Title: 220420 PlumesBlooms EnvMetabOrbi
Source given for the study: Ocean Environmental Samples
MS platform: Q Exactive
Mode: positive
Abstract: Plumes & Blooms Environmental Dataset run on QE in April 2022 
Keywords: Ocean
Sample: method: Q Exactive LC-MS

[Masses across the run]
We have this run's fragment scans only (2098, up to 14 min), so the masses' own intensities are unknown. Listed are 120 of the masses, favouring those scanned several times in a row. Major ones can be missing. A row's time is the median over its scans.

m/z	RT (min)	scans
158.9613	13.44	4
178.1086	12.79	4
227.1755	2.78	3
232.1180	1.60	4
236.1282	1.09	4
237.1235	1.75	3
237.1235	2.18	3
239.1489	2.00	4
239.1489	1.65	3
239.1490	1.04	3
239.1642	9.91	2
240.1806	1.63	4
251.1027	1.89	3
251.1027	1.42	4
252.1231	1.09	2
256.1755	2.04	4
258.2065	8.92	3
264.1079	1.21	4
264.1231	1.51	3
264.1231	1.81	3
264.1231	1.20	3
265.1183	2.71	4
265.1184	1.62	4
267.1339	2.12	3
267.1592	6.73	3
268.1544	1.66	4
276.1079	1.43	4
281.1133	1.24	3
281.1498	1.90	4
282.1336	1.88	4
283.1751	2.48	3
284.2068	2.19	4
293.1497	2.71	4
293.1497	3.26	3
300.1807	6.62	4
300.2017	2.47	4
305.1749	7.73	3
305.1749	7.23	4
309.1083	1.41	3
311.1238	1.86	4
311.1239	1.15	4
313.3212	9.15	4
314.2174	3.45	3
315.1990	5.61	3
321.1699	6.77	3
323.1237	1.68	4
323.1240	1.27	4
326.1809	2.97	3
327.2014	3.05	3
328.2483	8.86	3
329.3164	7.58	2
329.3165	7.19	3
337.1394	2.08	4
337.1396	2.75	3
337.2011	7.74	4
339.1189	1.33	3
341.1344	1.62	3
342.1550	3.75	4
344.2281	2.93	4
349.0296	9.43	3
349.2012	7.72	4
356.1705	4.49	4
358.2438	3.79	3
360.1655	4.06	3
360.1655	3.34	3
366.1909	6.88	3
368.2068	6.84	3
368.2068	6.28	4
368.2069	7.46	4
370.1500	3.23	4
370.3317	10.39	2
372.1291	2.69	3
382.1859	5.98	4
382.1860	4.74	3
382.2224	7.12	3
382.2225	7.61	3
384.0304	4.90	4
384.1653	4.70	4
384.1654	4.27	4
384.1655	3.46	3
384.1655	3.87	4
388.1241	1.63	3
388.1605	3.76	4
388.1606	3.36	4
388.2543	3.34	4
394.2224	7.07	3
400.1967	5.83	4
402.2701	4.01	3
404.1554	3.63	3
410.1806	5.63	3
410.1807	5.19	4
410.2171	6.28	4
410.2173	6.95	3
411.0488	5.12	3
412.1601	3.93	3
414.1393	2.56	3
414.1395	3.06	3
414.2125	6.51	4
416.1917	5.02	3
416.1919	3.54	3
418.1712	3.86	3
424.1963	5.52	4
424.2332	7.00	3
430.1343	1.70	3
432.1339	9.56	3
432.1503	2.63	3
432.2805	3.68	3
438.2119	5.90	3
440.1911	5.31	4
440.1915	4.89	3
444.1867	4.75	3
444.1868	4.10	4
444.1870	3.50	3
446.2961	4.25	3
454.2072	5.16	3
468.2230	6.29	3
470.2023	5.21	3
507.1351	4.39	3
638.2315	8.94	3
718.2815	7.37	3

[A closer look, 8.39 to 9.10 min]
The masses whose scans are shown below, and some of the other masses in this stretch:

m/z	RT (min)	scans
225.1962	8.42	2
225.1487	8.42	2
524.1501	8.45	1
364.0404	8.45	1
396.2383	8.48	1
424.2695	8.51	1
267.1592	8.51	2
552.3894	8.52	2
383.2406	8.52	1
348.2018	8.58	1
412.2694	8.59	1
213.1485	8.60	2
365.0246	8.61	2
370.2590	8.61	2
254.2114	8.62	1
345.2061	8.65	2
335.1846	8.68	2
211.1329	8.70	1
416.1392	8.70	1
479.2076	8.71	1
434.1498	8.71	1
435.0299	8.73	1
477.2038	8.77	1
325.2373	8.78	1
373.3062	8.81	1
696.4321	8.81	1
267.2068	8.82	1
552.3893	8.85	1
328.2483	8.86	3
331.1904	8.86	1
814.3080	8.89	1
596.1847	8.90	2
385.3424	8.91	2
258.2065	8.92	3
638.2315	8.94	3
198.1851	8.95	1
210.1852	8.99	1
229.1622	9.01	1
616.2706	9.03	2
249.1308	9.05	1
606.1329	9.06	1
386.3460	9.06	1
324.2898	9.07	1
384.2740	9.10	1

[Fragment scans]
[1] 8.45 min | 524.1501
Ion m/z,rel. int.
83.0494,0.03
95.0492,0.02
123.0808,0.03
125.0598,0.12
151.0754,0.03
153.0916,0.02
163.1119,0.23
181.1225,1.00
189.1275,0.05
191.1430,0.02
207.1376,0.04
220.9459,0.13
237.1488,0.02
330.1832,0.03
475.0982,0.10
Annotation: Low-mass fragments fit 163.1119 C11H15O+, 125.0598 C7H9O2+. Formula candidates: C18H32NNaO13P+ 0.15.

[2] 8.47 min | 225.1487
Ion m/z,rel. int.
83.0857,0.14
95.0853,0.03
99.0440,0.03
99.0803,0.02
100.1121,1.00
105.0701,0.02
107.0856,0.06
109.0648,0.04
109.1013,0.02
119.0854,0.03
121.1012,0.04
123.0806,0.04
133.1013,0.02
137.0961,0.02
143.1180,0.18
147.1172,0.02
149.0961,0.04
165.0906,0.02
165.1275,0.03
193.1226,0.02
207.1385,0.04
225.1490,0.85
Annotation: Likely formula C13H20O3 ([M+H]+, ion C13H21O3+).

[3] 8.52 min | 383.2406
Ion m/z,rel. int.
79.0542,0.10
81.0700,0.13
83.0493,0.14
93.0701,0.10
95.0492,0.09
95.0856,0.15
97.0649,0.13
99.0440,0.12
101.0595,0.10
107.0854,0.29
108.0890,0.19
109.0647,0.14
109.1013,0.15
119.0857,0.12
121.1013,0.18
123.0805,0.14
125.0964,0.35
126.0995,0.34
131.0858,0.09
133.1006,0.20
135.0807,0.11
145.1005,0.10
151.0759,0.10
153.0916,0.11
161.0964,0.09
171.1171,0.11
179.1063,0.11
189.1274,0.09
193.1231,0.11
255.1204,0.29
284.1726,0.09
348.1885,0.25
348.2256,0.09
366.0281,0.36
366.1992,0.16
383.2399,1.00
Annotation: Low-mass fragments fit 171.1171 C13H15+, 153.0916 C9H13O2+, 151.0759 C9H11O2+, 135.0807 C9H11O+, 131.0858 C10H11+, 125.0964 C8H13O+, 123.0805 C8H11O+, 121.1013 C9H13+, 119.0857 C9H11+, 109.1013 C8H13+, 109.0647 C7H9O+, 107.0854 C8H11+, 101.0595 C5H9O2+, 99.0440 C5H7O2+, 97.0649 C6H9O+, 95.0856 C7H11+, 95.0492 C6H7O+, 93.0701 C7H9+, 83.0493 C5H7O+, 81.0700 C6H9+, 79.0542 C6H7+.

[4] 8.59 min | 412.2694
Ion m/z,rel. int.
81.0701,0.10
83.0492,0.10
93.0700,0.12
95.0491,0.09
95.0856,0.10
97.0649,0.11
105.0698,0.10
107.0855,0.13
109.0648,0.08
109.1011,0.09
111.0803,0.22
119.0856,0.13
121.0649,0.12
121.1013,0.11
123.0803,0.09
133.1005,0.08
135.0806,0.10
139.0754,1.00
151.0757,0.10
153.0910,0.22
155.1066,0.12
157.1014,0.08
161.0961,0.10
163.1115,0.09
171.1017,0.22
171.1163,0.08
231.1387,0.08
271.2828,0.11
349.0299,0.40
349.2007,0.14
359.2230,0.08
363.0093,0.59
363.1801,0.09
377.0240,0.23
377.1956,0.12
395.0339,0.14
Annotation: Likely formula C22H34O6 ([M+NH4]+, ion C22H38NO6+).
Assigned peaks: 81.0701 = C6H9+; 83.0492 = C5H7O+; 93.0700 = C7H9+; 95.0491 = C6H7O+; 95.0856 = C7H11+; 97.0649 = C6H9O+; 105.0698 = C8H9+; 107.0855 = C8H11+; 109.0648 = C7H9O+; 109.1011 = C8H13+; 111.0803 = C7H11O+; 119.0856 = C9H11+; 121.0649 = C8H9O+; 121.1013 = C9H13+; 123.0803 = C8H11O+; 133.1005 = C10H13+; 135.0806 = C9H11O+; 139.0754 = C8H11O2+; 151.0757 = C9H11O2+; 153.0910 = C9H13O2+; 155.1066 = C9H15O2+; 157.1014 = C12H13+; 161.0961 = C11H13O+; 163.1115 = C11H15O+; 171.1017 = C9H15O3+; 171.1163 = C13H15+; 349.2007 = C20H29O5+

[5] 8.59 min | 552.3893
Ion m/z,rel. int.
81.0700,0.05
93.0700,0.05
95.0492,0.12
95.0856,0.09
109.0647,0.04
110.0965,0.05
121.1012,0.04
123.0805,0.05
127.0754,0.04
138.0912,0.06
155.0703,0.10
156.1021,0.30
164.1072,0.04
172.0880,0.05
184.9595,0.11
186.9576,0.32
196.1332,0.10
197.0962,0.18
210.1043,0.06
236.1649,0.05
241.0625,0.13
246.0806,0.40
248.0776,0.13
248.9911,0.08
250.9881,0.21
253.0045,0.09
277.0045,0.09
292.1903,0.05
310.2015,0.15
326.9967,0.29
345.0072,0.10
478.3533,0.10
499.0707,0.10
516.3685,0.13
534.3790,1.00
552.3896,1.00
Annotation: Composition C31H54NO7+; not identified further. This scan alone may not settle the call.
Assigned peaks: 81.0700 = C6H9+; 93.0700 = C7H9+; 95.0492 = C6H7O+; 95.0856 = C7H11+; 109.0647 = C7H9O+; 110.0965 = C7H12N+; 121.1012 = C9H13+; 123.0805 = C8H11O+; 127.0754 = C7H11O2+; 138.0912 = C8H12NO+; 155.0703 = C8H11O3+; 156.1021 = C8H14NO2+; 164.1072 = C10H14NO+; 196.1332 = C11H18NO2+; 197.0962 = C14H13O+; 236.1649 = C14H22NO2+; 248.0776 = C9H14NO7+; 292.1903 = C17H26NO3+; 310.2015 = C17H28NO4+; 478.3533 = C28H48NO5+ (C3H6O2 lost); 516.3685 = C31H50NO5+ (2 H2O lost); 534.3790 = C31H52NO6+ (H2O lost); 552.3896 = precursor

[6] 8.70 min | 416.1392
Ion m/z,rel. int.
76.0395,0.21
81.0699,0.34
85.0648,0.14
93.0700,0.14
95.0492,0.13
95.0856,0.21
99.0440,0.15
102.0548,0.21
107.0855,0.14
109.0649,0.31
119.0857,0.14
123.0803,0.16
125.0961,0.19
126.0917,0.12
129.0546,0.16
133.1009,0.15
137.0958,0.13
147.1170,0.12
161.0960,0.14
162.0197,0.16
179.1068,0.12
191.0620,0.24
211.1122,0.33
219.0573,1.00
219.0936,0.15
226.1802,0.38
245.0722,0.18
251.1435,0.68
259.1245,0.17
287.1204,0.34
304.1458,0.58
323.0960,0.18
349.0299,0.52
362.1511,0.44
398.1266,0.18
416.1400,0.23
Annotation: Likely formula C20H27Cl2NO4 ([M+H]+, ion C20H28Cl2NO4+).
Assigned peaks: 76.0395 = C2H6NO2+; 81.0699 = C6H9+; 85.0648 = C5H9O+; 93.0700 = C7H9+; 95.0492 = C6H7O+; 95.0856 = C7H11+; 99.0440 = C5H7O2+; 102.0548 = C4H8NO2+; 107.0855 = C8H11+; 109.0649 = C7H9O+; 119.0857 = C9H11+; 123.0803 = C8H11O+; 125.0961 = C8H13O+; 126.0917 = C7H12NO+; 129.0546 = C6H9O3+; 133.1009 = C10H13+; 137.0958 = C9H13O+; 147.1170 = C11H15+; 161.0960 = C11H13O+; 179.1068 = C11H15O2+; 191.0620 = C12H12Cl+; 211.1122 = C15H15O+; 219.0573 = C13H12ClO+; 219.0936 = C14H16Cl+; 226.1802 = C13H24NO2+; 251.1435 = C18H19O+; 259.1245 = C17H20Cl+; 287.1204 = C18H20ClO+; 304.1458 = C18H23ClNO+; 323.0960 = C18H21Cl2O+ (C2H7NO3 lost); 362.1511 = C20H25ClNO3+; 416.1400 = precursor

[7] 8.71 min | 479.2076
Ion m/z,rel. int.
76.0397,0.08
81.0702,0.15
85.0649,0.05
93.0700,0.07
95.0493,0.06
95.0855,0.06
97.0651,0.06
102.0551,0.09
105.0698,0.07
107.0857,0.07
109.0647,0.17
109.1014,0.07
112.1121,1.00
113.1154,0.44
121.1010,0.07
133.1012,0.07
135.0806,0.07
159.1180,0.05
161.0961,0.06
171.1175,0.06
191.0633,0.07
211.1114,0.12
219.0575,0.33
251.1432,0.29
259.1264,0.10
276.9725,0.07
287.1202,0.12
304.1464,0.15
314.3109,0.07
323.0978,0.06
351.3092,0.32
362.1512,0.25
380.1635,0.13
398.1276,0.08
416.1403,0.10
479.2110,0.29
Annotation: Low-mass fragments fit 135.0806 C9H11O+, 133.1012 C10H13+, 121.1010 C9H13+, 112.1121 C7H14N+, 109.1014 C8H13+, 109.0647 C7H9O+, 107.0857 C8H11+, 105.0698 C8H9+, 102.0551 C4H8NO2+, 97.0651 C6H9O+, 95.0855 C7H11+, 95.0493 C6H7O+, 93.0700 C7H9+, 85.0649 C5H9O+, 81.0702 C6H9+, 76.0397 C2H6NO2+.

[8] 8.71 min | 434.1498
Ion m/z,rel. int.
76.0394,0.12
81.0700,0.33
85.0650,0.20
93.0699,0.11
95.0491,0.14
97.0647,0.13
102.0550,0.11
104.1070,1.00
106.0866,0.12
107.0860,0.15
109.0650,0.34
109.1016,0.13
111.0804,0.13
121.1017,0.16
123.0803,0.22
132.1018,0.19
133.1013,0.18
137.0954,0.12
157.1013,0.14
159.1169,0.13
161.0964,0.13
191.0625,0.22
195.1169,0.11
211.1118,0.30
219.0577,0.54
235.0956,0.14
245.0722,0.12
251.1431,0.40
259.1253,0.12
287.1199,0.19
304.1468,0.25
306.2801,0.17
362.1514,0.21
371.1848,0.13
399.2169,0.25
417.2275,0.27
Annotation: Ion formula probably C20H30Cl2NO5+. Another ion of the same compound would help confirm this.
Assigned peaks: 76.0394 = C2H6NO2+; 81.0700 = C6H9+; 85.0650 = C5H9O+; 93.0699 = C7H9+; 95.0491 = C6H7O+; 97.0647 = C6H9O+; 102.0550 = C4H8NO2+; 104.1070 = C5H14NO+; 106.0866 = C4H12NO2+; 107.0860 = C8H11+; 109.0650 = C7H9O+; 109.1016 = C8H13+; 111.0804 = C7H11O+; 121.1017 = C9H13+; 123.0803 = C8H11O+; 132.1018 = C6H14NO2+; 133.1013 = C10H13+; 137.0954 = C9H13O+; 157.1013 = C12H13+; 159.1169 = C12H15+; 161.0964 = C11H13O+; 191.0625 = C12H12Cl+; 195.1169 = C15H15+; 211.1118 = C15H15O+; 219.0577 = C13H12ClO+; 251.1431 = C18H19O+; 259.1253 = C17H20Cl+; 287.1199 = C18H20ClO+; 304.1468 = C18H23ClNO+; 362.1514 = C20H25ClNO3+

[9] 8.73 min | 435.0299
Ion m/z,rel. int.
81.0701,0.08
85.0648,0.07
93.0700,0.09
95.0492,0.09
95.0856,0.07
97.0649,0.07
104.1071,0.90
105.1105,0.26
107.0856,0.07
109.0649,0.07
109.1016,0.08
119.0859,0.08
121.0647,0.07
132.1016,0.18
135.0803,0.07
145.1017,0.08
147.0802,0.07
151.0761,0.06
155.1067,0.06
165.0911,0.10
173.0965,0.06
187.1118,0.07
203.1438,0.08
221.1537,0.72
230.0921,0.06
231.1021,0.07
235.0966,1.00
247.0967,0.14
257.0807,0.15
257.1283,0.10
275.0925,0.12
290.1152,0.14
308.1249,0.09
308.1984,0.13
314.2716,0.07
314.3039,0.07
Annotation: Low-mass fragments fit 165.0911 C10H13O2+, 155.1067 C9H15O2+, 147.0802 C10H11O+, 145.1017 C11H13+, 135.0803 C9H11O+, 132.1016 C6H14NO2+, 121.0647 C8H9O+, 119.0859 C9H11+, 109.1016 C8H13+, 109.0649 C7H9O+, 107.0856 C8H11+, 104.1071 C5H14NO+, 97.0649 C6H9O+, 95.0856 C7H11+, 95.0492 C6H7O+, 93.0700 C7H9+, 85.0648 C5H9O+, 81.0701 C6H9+. Commonly read as 104.1071 (choline), though other structures fit.

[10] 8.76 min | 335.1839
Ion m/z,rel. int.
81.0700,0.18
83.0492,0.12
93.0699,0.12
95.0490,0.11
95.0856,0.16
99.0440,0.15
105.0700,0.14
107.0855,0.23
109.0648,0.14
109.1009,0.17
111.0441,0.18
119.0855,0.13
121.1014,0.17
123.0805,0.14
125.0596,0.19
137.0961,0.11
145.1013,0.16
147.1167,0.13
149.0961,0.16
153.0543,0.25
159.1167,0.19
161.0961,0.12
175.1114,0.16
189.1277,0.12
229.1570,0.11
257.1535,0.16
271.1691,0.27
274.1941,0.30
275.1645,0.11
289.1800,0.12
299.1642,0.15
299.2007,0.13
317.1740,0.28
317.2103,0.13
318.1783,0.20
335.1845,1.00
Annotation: Ion formula probably C17H28NaO5+. Another ion of the same compound would help confirm this.
Assigned peaks: 81.0700 = C6H9+; 83.0492 = C5H7O+; 93.0699 = C7H9+; 95.0490 = C6H7O+; 95.0856 = C7H11+; 99.0440 = C5H7O2+; 105.0700 = C8H9+; 107.0855 = C8H11+; 109.0648 = C7H9O+; 109.1009 = C8H13+; 111.0441 = C6H7O2+; 119.0855 = C9H11+; 121.1014 = C9H13+; 123.0805 = C8H11O+; 125.0596 = C7H9O2+; 137.0961 = C9H13O+; 145.1013 = C11H13+; 147.1167 = C11H15+; 149.0961 = C10H13O+; 153.0543 = C8H9O3+; 159.1167 = C12H15+; 161.0961 = C11H13O+; 175.1114 = C12H15O+; 189.1277 = C13H17O+; 229.1570 = C14H22NaO+; 257.1535 = C17H21O2+; 275.1645 = C17H23O3+; 335.1845 = precursor

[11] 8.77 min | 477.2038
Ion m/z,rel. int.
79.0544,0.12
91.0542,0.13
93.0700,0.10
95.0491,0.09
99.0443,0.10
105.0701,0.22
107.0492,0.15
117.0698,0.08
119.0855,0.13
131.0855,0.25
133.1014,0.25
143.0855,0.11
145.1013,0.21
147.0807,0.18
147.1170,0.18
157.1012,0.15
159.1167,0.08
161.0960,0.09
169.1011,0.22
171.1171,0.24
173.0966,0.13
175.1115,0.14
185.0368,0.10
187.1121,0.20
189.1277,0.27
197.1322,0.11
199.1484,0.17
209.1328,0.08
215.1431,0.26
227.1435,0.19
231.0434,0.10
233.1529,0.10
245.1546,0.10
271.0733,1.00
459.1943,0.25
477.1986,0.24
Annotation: Mass differences fit H2O to 459.1943. Formula candidates: C25H34O7P+ 0.87. The first would be C25H33O7P as [M+H]+. Under C25H34O7P+: assigned ions: 459.1943 C25H32O6P+, 271.0733 C12H16O5P+, 245.1546 C16H21O2+, 233.1529 C15H21O2+, 227.1435 C16H19O+, 215.1431 C15H19O+, 209.1328 C16H17+, 199.1484 C15H19+, 197.1322 C15H17+, 189.1277 C13H17O+, 187.1121 C13H15O+, 185.0368 C8H10O3P+, 175.1115 C12H15O+, 173.0966 C12H13O+, 171.1171 C13H15+, 169.1011 C13H13+, 161.0960 C11H13O+, 159.1167 C12H15+, 157.1012 C12H13+, 147.1170 C11H15+, 147.0807 C10H11O+, 145.1013 C11H13+, 143.0855 C11H11+, 133.1014 C10H13+, 131.0855 C10H11+, 119.0855 C9H11+, 117.0698 C9H9+, 107.0492 C7H7O+, 105.0701 C8H9+, 99.0443 C5H7O2+, 95.0491 C6H7O+, 93.0700 C7H9+, 91.0542 C7H7+, 79.0544 C6H7+.

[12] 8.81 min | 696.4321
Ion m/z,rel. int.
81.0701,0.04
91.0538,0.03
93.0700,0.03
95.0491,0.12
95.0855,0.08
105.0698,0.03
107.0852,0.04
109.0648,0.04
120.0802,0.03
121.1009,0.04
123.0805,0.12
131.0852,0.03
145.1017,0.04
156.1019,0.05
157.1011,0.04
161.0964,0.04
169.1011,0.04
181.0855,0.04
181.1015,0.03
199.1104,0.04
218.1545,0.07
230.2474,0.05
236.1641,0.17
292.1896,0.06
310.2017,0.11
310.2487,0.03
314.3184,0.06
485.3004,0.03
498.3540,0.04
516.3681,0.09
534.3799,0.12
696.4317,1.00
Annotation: Ion formula probably C37H62NO11+.
Assigned peaks: 81.0701 = C6H9+; 91.0538 = C7H7+; 93.0700 = C7H9+; 95.0491 = C6H7O+; 95.0855 = C7H11+; 105.0698 = C8H9+; 107.0852 = C8H11+; 109.0648 = C7H9O+; 120.0802 = C8H10N+; 121.1009 = C9H13+; 123.0805 = C8H11O+; 131.0852 = C10H11+; 145.1017 = C11H13+; 156.1019 = C8H14NO2+; 157.1011 = C12H13+; 161.0964 = C11H13O+; 169.1011 = C13H13+; 181.0855 = C10H13O3+; 181.1015 = C14H13+; 218.1545 = C14H20NO+; 230.2474 = C14H32NO+; 236.1641 = C14H22NO2+; 310.2017 = C17H28NO4+; 498.3540 = C28H50O7+•; 516.3681 = C31H50NO5+; 534.3799 = C31H52NO6+; 696.4317 = precursor

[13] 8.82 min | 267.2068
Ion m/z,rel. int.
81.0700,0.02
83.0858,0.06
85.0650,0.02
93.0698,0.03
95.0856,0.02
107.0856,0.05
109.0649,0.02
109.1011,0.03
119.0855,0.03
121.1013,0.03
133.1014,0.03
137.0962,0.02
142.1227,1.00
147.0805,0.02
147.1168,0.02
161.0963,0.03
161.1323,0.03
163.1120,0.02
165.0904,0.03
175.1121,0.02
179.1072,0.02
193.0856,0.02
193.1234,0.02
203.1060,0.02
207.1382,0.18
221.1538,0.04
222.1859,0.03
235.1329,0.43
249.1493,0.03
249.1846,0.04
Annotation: Likely formula C15H26N2O2 ([M+H]+, ion C15H27N2O2+).
Assigned peaks: 83.0858 = C6H11+; 107.0856 = C8H11+; 142.1227 = C8H16NO+; 207.1382 = C13H19O2+ (C2H8N2 lost)

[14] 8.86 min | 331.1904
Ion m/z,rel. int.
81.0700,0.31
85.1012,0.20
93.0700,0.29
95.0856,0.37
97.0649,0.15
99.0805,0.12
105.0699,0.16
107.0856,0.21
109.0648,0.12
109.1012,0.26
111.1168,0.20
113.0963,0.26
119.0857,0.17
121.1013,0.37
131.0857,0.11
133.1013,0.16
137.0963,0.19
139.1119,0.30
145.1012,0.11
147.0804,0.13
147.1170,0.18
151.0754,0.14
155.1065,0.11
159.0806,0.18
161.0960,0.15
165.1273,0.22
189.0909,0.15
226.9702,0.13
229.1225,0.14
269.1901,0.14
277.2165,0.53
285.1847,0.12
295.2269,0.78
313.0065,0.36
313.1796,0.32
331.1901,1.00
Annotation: Composition C20H27O4+; not identified further.
Assigned peaks: 81.0700 = C6H9+; 85.1012 = C6H13+; 93.0700 = C7H9+; 95.0856 = C7H11+; 97.0649 = C6H9O+; 99.0805 = C6H11O+; 105.0699 = C8H9+; 107.0856 = C8H11+; 109.0648 = C7H9O+; 109.1012 = C8H13+; 111.1168 = C8H15+; 113.0963 = C7H13O+; 119.0857 = C9H11+; 121.1013 = C9H13+; 131.0857 = C10H11+; 133.1013 = C10H13+; 137.0963 = C9H13O+; 139.1119 = C9H15O+; 145.1012 = C11H13+; 147.0804 = C10H11O+; 147.1170 = C11H15+; 151.0754 = C9H11O2+; 155.1065 = C9H15O2+; 159.0806 = C11H11O+; 161.0960 = C11H13O+; 165.1273 = C11H17O+; 189.0909 = C12H13O2+; 229.1225 = C15H17O2+; 269.1901 = C19H25O+ (CH2O3 lost); 285.1847 = C19H25O2+ (CH2O2 lost); 313.1796 = C20H25O3+ (H2O lost); 331.1901 = precursor

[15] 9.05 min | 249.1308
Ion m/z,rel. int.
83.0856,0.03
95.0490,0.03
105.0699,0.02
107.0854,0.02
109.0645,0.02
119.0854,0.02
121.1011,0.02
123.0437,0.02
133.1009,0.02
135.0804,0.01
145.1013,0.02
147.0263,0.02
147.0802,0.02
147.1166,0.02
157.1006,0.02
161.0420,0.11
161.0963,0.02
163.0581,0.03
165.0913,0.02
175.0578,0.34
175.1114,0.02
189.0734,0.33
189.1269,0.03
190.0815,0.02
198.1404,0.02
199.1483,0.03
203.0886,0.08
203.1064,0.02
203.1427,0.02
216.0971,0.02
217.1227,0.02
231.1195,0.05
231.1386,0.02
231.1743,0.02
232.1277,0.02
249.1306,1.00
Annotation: Composition C15H21OS+; not identified further.
Assigned peaks: 83.0856 = C6H11+; 95.0490 = C6H7O+; 105.0699 = C8H9+; 107.0854 = C8H11+; 109.0645 = C7H9O+; 119.0854 = C9H11+; 121.1011 = C9H13+; 133.1009 = C10H13+; 135.0804 = C9H11O+; 145.1013 = C11H13+; 147.0263 = C9H7S+; 147.0802 = C10H11O+; 147.1166 = C11H15+; 157.1006 = C12H13+ (C3H8OS lost); 161.0420 = C10H9S+ (C5H12O lost); 161.0963 = C11H13O+ (C4H8S lost); 163.0581 = C10H11S+ (C5H10O lost); 175.0578 = C11H11S+ (C4H10O lost); 175.1114 = C12H15O+ (C3H6S lost); 189.0734 = C12H13S+ (C3H8O lost); 189.1269 = C13H17O+ (C2H4S lost); 199.1483 = C15H19+ (H2OS lost); 203.0886 = C13H15S+ (C2H6O lost); 203.1427 = C14H19O+ (CH2S lost); 231.1195 = C15H19S+ (H2O lost); 249.1306 = precursor

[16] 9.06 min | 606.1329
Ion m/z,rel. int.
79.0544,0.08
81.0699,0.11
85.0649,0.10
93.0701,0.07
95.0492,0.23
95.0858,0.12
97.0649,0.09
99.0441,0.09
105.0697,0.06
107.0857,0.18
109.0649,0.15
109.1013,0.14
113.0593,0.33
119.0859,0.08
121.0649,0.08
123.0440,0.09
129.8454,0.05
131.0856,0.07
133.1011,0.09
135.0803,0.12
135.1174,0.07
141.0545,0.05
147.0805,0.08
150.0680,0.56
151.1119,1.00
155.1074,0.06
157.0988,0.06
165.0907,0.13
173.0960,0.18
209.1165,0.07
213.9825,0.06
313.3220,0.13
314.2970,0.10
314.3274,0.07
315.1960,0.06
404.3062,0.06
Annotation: Low-mass fragments fit 151.1119 C10H15O+, 141.0545 C7H9O3+, 135.0803 C9H11O+, 133.1011 C10H13+, 131.0856 C10H11+, 123.0440 C7H7O2+, 121.0649 C8H9O+, 119.0859 C9H11+, 113.0593 C6H9O2+, 109.1013 C8H13+, 109.0649 C7H9O+, 107.0857 C8H11+, 105.0697 C8H9+, 99.0441 C5H7O2+, 97.0649 C6H9O+, 95.0858 C7H11+, 95.0492 C6H7O+, 93.0701 C7H9+, 85.0649 C5H9O+, 81.0699 C6H9+, 79.0544 C6H7+.

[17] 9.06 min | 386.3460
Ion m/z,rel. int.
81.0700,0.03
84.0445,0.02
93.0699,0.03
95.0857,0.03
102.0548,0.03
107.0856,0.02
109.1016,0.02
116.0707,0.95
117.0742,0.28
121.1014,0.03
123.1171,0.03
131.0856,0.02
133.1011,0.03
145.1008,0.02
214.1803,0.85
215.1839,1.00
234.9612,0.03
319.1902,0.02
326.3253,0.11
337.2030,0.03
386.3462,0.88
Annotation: Likely formula C22H44N2O3 ([M+H]+, ion C22H45N2O3+). The selected precursor is its M+1 isotope peak.

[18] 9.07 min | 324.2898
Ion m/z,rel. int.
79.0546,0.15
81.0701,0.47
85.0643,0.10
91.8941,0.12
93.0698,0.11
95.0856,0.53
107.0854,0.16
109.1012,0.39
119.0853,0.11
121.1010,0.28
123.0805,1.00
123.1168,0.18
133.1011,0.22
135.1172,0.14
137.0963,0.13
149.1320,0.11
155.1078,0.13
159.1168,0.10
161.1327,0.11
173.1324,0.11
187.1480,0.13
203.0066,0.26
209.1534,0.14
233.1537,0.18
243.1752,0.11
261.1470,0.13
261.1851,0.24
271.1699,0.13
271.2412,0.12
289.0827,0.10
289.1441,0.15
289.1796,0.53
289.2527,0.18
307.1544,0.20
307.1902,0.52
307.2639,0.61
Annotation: Composition C20H38NO2+; not identified further.
Assigned peaks: 79.0546 = C6H7+; 81.0701 = C6H9+; 85.0643 = C5H9O+; 93.0698 = C7H9+; 95.0856 = C7H11+; 107.0854 = C8H11+; 109.1012 = C8H13+; 119.0853 = C9H11+; 121.1010 = C9H13+; 123.0805 = C8H11O+; 123.1168 = C9H15+; 133.1011 = C10H13+; 135.1172 = C10H15+; 137.0963 = C9H13O+; 149.1320 = C11H17+; 159.1168 = C12H15+; 161.1327 = C12H17+; 173.1324 = C13H17+; 209.1534 = C13H21O2+; 289.2527 = C20H33O+ (H2O + NH3 lost); 307.2639 = C20H35O2+ (NH3 lost)

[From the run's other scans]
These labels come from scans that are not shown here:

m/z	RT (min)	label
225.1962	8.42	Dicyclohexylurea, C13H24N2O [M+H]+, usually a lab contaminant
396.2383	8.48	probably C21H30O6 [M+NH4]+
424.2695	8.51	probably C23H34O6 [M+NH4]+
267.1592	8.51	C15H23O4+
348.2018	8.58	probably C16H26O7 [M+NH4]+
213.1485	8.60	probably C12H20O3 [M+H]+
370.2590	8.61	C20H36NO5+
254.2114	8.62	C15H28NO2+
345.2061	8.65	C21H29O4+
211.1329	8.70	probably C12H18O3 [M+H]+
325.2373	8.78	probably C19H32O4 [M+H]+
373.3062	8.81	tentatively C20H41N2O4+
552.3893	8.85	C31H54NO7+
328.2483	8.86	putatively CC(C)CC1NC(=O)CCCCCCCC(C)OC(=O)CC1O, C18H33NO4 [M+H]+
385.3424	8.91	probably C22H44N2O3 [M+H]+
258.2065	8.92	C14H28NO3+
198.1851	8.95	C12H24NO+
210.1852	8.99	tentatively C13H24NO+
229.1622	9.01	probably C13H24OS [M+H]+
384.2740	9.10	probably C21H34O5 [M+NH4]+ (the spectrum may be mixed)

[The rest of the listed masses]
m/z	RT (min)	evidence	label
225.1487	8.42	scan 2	probably C13H20O3 [M+H]+
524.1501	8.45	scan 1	unlabelled
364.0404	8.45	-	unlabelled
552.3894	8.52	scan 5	probably C31H54NO7+
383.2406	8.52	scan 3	unlabelled
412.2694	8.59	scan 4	probably C22H34O6 [M+NH4]+
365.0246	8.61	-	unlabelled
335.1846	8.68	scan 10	tentatively C17H28NaO5+
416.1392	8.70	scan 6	probably C20H27Cl2NO4 [M+H]+
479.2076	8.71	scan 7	unlabelled
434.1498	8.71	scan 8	tentatively C20H30Cl2NO5+
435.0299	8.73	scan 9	unlabelled
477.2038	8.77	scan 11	unlabelled
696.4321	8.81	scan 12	tentatively C37H62NO11+
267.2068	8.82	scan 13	probably C15H26N2O2 [M+H]+
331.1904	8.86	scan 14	C20H27O4+
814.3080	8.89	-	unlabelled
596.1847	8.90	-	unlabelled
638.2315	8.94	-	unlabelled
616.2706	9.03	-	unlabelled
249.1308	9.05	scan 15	C15H21OS+
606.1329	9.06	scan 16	unlabelled
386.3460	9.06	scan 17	perhaps an isotope peak of C22H45N2O3+
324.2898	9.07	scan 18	C20H38NO2+